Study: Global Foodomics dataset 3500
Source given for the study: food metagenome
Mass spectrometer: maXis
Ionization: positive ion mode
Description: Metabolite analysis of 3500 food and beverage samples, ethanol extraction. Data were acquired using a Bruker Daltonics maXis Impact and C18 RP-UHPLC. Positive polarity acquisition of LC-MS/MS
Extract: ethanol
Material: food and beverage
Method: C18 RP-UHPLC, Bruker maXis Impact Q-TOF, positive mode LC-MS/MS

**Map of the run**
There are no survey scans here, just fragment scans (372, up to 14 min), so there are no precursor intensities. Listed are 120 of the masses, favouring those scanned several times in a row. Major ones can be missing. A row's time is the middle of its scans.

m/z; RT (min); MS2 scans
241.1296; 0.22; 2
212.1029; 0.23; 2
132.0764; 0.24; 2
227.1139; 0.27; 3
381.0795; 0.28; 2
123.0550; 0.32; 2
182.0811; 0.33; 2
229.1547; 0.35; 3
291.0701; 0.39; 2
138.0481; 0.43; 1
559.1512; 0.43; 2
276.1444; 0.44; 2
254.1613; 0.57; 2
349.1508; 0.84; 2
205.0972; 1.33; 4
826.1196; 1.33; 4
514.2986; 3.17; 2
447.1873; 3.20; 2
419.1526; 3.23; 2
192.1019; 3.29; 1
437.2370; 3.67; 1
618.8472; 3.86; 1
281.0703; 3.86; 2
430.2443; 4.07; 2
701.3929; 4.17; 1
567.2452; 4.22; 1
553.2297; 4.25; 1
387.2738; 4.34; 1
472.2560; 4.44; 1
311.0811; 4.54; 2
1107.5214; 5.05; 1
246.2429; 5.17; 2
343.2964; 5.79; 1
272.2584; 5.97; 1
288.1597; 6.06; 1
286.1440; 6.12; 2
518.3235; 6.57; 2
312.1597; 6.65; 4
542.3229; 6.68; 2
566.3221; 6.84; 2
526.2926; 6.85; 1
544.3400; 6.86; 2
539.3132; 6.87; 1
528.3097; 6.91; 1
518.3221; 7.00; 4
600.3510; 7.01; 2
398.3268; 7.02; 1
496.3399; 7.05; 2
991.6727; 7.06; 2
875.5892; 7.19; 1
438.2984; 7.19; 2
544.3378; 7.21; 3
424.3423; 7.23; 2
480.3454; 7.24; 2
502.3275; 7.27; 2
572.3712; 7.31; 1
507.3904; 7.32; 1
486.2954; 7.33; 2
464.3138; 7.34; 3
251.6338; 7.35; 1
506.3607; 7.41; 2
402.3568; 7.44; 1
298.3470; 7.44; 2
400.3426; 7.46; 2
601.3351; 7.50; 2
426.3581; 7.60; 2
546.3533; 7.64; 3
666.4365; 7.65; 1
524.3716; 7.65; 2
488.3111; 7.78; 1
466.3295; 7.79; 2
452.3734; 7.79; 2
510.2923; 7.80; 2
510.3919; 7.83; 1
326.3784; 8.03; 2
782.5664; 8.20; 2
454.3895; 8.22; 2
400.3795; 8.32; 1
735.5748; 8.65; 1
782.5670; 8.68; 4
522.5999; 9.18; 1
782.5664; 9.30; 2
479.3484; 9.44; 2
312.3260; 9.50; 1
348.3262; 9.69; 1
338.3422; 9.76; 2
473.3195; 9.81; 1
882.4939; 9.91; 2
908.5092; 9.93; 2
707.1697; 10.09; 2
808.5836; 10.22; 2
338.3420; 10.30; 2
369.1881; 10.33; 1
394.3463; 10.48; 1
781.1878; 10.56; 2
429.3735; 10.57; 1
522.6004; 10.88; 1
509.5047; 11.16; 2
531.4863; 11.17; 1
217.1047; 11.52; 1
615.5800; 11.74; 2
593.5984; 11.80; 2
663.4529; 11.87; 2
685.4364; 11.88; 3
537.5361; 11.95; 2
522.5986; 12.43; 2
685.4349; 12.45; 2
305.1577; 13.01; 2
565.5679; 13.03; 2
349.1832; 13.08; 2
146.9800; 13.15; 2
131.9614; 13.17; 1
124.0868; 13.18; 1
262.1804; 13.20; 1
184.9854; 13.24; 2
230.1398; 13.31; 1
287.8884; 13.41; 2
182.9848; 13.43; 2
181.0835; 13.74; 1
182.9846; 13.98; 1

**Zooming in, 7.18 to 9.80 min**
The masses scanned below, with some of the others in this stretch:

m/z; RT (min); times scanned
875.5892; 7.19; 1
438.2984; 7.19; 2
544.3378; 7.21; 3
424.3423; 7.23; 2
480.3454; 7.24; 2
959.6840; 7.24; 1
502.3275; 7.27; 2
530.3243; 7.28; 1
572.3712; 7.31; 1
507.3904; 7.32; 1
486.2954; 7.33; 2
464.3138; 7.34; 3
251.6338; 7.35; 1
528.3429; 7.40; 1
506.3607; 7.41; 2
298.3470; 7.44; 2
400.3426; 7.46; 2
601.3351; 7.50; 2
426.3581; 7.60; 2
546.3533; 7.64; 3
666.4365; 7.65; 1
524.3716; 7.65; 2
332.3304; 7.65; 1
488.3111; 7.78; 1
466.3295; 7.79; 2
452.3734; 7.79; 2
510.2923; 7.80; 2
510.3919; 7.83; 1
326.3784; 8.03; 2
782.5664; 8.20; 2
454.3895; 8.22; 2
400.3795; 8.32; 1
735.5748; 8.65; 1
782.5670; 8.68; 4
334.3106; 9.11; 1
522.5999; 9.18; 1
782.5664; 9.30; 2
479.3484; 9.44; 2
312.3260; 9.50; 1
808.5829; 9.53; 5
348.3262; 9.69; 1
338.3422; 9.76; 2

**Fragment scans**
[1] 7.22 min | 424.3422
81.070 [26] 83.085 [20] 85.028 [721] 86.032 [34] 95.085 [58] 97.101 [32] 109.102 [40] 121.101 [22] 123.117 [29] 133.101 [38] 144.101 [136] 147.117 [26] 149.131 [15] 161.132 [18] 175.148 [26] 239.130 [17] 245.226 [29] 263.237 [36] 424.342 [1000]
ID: Level 3: CAR 18:2 | C25H45NO4 | [M+H]+.
Assigned peaks:
- m/z 85.028 C4H5O2+
- m/z 95.085 C7H11+
- m/z 97.101 C7H13+
- m/z 109.102 C8H13+
- m/z 133.101 C10H13+
- m/z 144.101 C7H14NO2+
- m/z 263.237 C18H31O+
- m/z 424.342 precursor

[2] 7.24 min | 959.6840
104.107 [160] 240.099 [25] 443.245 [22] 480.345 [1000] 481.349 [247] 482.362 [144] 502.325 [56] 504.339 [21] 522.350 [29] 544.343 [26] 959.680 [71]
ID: Tentative composition C48H101N2O12P2+.
Assigned peaks:
- m/z 104.107 C5H14NO+
- m/z 482.362 C31H48NO3+
- m/z 959.680 precursor

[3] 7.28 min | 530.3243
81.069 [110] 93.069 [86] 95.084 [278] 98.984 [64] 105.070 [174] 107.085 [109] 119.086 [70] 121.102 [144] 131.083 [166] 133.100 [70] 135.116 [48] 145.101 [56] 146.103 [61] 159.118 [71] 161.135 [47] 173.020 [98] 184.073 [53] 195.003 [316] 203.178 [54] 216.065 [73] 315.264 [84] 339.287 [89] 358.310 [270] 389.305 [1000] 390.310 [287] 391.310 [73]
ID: Composition C27H49NO7P+; not identified further. Class: Glycerophospholipids.
Assigned peaks:
- m/z 81.069 C6H9+
- m/z 93.069 C7H9+
- m/z 98.984 H4O4P+
- m/z 105.070 C8H9+
- m/z 107.085 C8H11+
- m/z 121.102 C9H13+
- m/z 133.100 C10H13+
- m/z 135.116 C10H15+
- m/z 145.101 C11H13+
- m/z 173.020 C3H10O6P+
- m/z 184.073 C5H15NO4P+
- m/z 216.065 C12H10NO3+
- m/z 358.310 C24H40NO+
- m/z 389.305 C25H41O3+

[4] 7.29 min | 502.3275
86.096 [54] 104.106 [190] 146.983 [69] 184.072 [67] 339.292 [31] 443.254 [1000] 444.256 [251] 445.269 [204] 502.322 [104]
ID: C24H50NO6P, [M+Na]+: LPC O-16:1 or an isomer (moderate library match).
Assigned peaks:
- m/z 86.096 C5H12N+
- m/z 104.106 C5H14NO+
- m/z 443.254 C21H41NaO6P+
- m/z 445.269 C21H43NaO6P+
- m/z 502.322 precursor

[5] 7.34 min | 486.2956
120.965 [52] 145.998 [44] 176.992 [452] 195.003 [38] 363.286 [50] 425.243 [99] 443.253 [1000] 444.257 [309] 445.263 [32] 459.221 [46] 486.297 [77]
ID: Likely the lipid LPE O-18:2 (C23H46NO6P, [M+Na]+).
Assigned peaks:
- m/z 145.998 C2H6NNaO3P+
- m/z 176.992 C3H7NaO5P+
- m/z 363.286 C21H40NaO3+
- m/z 425.243 C21H39NaO5P+
- m/z 443.253 C21H41NaO6P+
- m/z 486.297 precursor

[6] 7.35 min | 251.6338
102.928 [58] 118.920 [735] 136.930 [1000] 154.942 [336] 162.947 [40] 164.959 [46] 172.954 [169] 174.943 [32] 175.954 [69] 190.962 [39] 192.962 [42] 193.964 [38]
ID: Likely inorganic or metal-containing ion.

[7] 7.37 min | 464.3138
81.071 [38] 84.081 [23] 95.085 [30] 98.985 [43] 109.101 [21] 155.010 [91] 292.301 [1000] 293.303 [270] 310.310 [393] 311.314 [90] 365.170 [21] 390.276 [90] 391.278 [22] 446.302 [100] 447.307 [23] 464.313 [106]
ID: Appears at about the same time as scan 5, and the two masses fit one molecule, C23H46NO6P, as [M+Na]+ there and [M+H]+ here. So this ion is probably C23H47NO6P+.

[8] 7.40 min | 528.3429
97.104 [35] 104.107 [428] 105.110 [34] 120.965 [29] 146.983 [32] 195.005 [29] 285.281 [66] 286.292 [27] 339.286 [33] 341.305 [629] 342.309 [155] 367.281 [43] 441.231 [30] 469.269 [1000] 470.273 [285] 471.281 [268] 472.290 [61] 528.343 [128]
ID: Likely the lipid LPC O-18:2 (C26H52NO6P, [M+Na]+).
Assigned peaks:
- m/z 104.107 C5H14NO+
- m/z 341.305 C21H41O3+
- m/z 469.269 C23H43NaO6P+
- m/z 528.343 precursor

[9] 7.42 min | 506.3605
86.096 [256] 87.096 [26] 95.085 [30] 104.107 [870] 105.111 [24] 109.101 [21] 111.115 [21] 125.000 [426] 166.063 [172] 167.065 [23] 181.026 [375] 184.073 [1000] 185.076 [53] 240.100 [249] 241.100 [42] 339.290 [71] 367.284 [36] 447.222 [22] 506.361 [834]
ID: Appears at about the same time as scan 8, and together they fit one molecule, C26H52NO6P, as [M+Na]+ there and [M+H]+ here. Tentatively the lipid LPC O-18:2 (C26H52NO6P, [M+H]+).
Assigned peaks:
- m/z 86.096 C5H12N+
- m/z 104.107 C5H14NO+
- m/z 125.000 C2H6O4P+
- m/z 166.063 C5H13NO3P+
- m/z 181.026 C5H10O5P+
- m/z 184.073 C5H15NO4P+
- m/z 240.100 C8H19NO5P+
- m/z 339.290 C21H39O3+
- m/z 506.361 precursor

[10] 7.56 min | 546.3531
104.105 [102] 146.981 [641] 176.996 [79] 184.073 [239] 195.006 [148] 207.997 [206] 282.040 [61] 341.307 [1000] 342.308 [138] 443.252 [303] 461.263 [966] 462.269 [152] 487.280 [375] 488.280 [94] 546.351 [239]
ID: Likely the lipid LPC 18:0 (C26H54NO7P, [M+Na]+).
Assigned peaks:
- m/z 146.981 C2H5NaO4P+
- m/z 207.997 C3H8NNaO6P+
- m/z 341.307 C24H39N+•
- m/z 443.252 C21H41NaO6P+
- m/z 461.263 C21H43NaO7P+
- m/z 487.280 C23H45NaO7P+
- m/z 546.351 precursor

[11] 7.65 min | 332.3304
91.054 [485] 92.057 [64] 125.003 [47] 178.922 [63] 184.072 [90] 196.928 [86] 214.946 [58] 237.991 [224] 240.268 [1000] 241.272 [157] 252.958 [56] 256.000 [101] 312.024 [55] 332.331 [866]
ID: Ranked ion formulas (unconfirmed): C23H42N+ 0.10. Fragments with one fitting formula: 91.054 C7H7+. Commonly read as 91.054 (benzyl or tropylium), though other structures fit.

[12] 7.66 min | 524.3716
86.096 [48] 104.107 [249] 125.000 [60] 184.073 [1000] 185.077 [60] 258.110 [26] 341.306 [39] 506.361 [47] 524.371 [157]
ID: Appears at about the same time as scan 10, and together they fit one molecule, C26H54NO7P, as [M+Na]+ there and [M+H]+ here. [M+H]+ of LPC 18:0, C26H54NO7P (rule-based lipid annotation).
Assigned peaks:
- m/z 86.096 C5H12N+
- m/z 104.107 C5H14NO+
- m/z 125.000 C2H6O4P+
- m/z 184.073 C5H15NO4P+
- m/z 506.361 C26H53NO6P+
- m/z 524.371 precursor

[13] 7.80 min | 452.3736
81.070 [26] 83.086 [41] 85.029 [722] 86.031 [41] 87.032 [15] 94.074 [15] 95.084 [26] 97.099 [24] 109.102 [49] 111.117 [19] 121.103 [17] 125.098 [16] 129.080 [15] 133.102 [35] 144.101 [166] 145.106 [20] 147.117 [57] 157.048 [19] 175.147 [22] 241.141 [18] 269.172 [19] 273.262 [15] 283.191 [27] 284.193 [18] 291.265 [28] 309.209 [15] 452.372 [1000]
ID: Composition C27H50NO4+; not identified further. Class: Fatty Acyls.
Assigned peaks:
- m/z 83.086 C6H11+
- m/z 85.029 C4H5O2+
- m/z 144.101 C7H14NO2+
- m/z 147.117 C11H15+
- m/z 452.372 precursor

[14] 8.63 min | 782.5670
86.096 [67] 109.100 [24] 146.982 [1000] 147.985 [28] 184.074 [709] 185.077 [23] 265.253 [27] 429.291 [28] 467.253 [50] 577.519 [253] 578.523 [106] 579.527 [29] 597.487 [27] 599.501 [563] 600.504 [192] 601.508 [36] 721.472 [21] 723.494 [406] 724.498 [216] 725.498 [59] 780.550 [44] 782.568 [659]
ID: Lipid PC 34:1 (C42H82NO8P, [M+Na]+); chains and positions are not fixed.
Assigned peaks:
- m/z 86.096 C5H12N+
- m/z 146.982 C2H5NaO4P+
- m/z 467.253 C23H41NaO6P+
- m/z 577.519 C37H69O4+
- m/z 723.494 C39H73NaO8P+
- m/z 782.568 precursor

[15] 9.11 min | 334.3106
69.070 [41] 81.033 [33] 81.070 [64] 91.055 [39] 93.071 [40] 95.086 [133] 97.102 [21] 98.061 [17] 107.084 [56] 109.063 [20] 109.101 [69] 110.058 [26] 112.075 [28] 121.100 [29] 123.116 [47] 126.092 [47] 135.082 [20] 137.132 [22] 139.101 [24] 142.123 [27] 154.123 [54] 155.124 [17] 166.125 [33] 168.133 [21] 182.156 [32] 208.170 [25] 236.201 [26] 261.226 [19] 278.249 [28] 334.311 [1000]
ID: Composition C22H40NO+; not identified further.
Assigned peaks:
- m/z 69.070 C5H9+
- m/z 81.033 C5H5O+
- m/z 81.070 C6H9+
- m/z 91.055 C7H7+
- m/z 95.086 C7H11+
- m/z 98.061 C5H8NO+
- m/z 107.084 C8H11+
- m/z 109.101 C8H13+
- m/z 112.075 C6H10NO+
- m/z 121.100 C9H13+
- m/z 123.116 C9H15+
- m/z 137.132 C10H17+
- m/z 142.123 C8H16NO+
- m/z 154.123 C9H16NO+
- m/z 208.170 C13H22NO+
- m/z 236.201 C15H26NO+
- m/z 334.311 precursor

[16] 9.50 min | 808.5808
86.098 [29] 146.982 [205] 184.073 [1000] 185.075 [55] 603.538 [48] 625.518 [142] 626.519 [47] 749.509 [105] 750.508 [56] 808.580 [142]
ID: Tentative composition C44H84NNaO8P+. This ion alone may not settle the call.
Assigned peaks:
- m/z 146.982 C2H5NaO4P+
- m/z 625.518 C41H69O4+
- m/z 749.509 C41H75NaO8P+
- m/z 808.580 precursor

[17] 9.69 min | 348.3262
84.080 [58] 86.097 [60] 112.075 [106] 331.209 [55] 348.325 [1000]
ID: Composition C23H42NO+; not identified further.
Assigned peaks:
- m/z 84.080 C5H10N+
- m/z 112.075 C6H10NO+
- m/z 348.325 precursor

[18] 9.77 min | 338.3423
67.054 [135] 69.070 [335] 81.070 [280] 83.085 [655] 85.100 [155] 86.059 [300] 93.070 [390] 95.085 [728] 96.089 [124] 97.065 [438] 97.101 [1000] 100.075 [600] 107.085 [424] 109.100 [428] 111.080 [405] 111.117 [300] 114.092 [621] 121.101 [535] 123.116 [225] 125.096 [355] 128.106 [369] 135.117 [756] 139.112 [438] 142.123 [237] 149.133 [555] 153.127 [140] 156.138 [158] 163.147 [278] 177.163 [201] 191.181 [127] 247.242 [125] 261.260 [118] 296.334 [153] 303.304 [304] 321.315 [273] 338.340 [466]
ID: Likely formula C22H43NO ([M+H]+, ion C22H44NO+). Class: Fatty Acyls.
Assigned peaks:
- m/z 67.054 C5H7+
- m/z 69.070 C5H9+
- m/z 81.070 C6H9+
- m/z 83.085 C6H11+
- m/z 85.100 C6H13+
- m/z 86.059 C4H8NO+
- m/z 93.070 C7H9+
- m/z 95.085 C7H11+
- m/z 97.065 C6H9O+
- m/z 97.101 C7H13+
- m/z 100.075 C5H10NO+
- m/z 107.085 C8H11+
- m/z 111.080 C7H11O+
- m/z 111.117 C8H15+
- m/z 114.092 C6H12NO+
- m/z 121.101 C9H13+
- m/z 123.116 C9H15+
- m/z 125.096 C8H13O+
- m/z 128.106 C7H14NO+
- m/z 135.117 C10H15+
- m/z 139.112 C9H15O+
- m/z 142.123 C8H16NO+
- m/z 149.133 C11H17+
- m/z 153.127 C10H17O+
- m/z 156.138 C9H18NO+
- m/z 163.147 C12H19+
- m/z 177.163 C13H21+
- m/z 303.304 C22H39+
- m/z 321.315 C22H41O+
- m/z 338.340 precursor

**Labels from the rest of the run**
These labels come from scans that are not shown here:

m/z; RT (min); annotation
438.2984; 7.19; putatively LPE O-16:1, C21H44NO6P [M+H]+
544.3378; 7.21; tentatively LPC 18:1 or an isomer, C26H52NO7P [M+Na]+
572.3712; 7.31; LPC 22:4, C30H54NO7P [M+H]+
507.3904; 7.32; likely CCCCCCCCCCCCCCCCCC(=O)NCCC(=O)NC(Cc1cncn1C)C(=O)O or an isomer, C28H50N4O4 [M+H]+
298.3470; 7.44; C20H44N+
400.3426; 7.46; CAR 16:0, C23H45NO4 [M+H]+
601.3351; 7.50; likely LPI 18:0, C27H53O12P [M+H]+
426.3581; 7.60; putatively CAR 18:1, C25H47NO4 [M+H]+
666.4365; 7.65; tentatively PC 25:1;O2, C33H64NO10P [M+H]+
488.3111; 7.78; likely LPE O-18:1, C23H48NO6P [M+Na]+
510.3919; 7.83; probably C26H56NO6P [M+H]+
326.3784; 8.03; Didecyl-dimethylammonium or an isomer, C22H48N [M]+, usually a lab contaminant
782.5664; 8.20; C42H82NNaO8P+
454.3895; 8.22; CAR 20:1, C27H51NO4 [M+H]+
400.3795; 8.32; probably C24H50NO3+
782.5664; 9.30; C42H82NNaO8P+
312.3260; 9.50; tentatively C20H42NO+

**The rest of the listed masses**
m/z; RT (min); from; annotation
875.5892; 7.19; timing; probably [2M+H]+ of the molecule that gives 438.2984 (putatively LPE O-16:1)
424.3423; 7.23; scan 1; CAR 18:2, C25H45NO4 [M+H]+
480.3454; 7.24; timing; probably [M+H]+ of the molecule that gives 502.3275 (tentatively LPC O-16:1 or an isomer)
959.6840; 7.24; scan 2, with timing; probably [2M+H]+ of the molecule that gives 502.3275 (tentatively LPC O-16:1 or an isomer)
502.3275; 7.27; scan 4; tentatively LPC O-16:1 or an isomer, C24H50NO6P [M+Na]+
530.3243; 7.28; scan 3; C27H49NO7P+
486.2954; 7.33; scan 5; likely LPE O-18:2, C23H46NO6P [M+Na]+
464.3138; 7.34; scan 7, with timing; probably [M+H]+ of the molecule that gives 486.2954 (likely LPE O-18:2)
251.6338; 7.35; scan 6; probably an inorganic or metal-containing ion
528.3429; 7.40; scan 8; likely LPC O-18:2, C26H52NO6P [M+Na]+
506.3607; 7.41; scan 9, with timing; probably [M+H]+ of the molecule that gives 528.3429 (likely LPC O-18:2)
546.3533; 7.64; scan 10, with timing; probably [M+Na]+ of the molecule that gives 524.3716 (LPC 18:0)
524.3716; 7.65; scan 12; LPC 18:0, C26H54NO7P [M+H]+
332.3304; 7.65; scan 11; unknown
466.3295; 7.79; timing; probably [M+H]+ of the molecule that gives 488.3111 (likely LPE O-18:1)
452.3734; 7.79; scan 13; C27H50NO4+
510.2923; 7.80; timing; probably [M+2Na-H]+ of the molecule that gives 488.3111 (likely LPE O-18:1)
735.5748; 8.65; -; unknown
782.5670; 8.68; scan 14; PC 34:1, C42H82NO8P [M+Na]+
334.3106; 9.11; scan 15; C22H40NO+
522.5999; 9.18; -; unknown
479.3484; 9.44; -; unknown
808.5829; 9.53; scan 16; tentatively C44H84NNaO8P+
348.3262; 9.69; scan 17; C23H42NO+
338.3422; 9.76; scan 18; probably C22H43NO [M+H]+

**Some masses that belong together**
- At 7.19 min, 2 masses probably come from one molecule, putatively LPE O-16:1 (C21H44NO6P): 438.2984 [M+H]+ and 875.5892 [2M+H]+.
- At 7.27 min, 3 masses probably come from one molecule, tentatively LPC O-16:1 or an isomer (C24H50NO6P): 502.3275 [M+Na]+, 480.3454 [M+H]+ and 959.6840 [2M+H]+.
- At 7.33 min, 2 masses probably come from one molecule, likely LPE O-18:2 (C23H46NO6P): 486.2954 [M+Na]+ and 464.3138 [M+H]+.
- At 7.40 min, 2 masses probably come from one molecule, likely LPC O-18:2 (C26H52NO6P): 528.3429 [M+Na]+ and 506.3607 [M+H]+.
- At 7.65 min, 2 masses probably come from one molecule, LPC 18:0 (C26H54NO7P): 524.3716 [M+H]+ and 546.3533 [M+Na]+.
- At 7.78 min, 3 masses probably come from one molecule, likely LPE O-18:1 (C23H48NO6P): 488.3111 [M+Na]+, 466.3295 [M+H]+ and 510.2923 [M+2Na-H]+.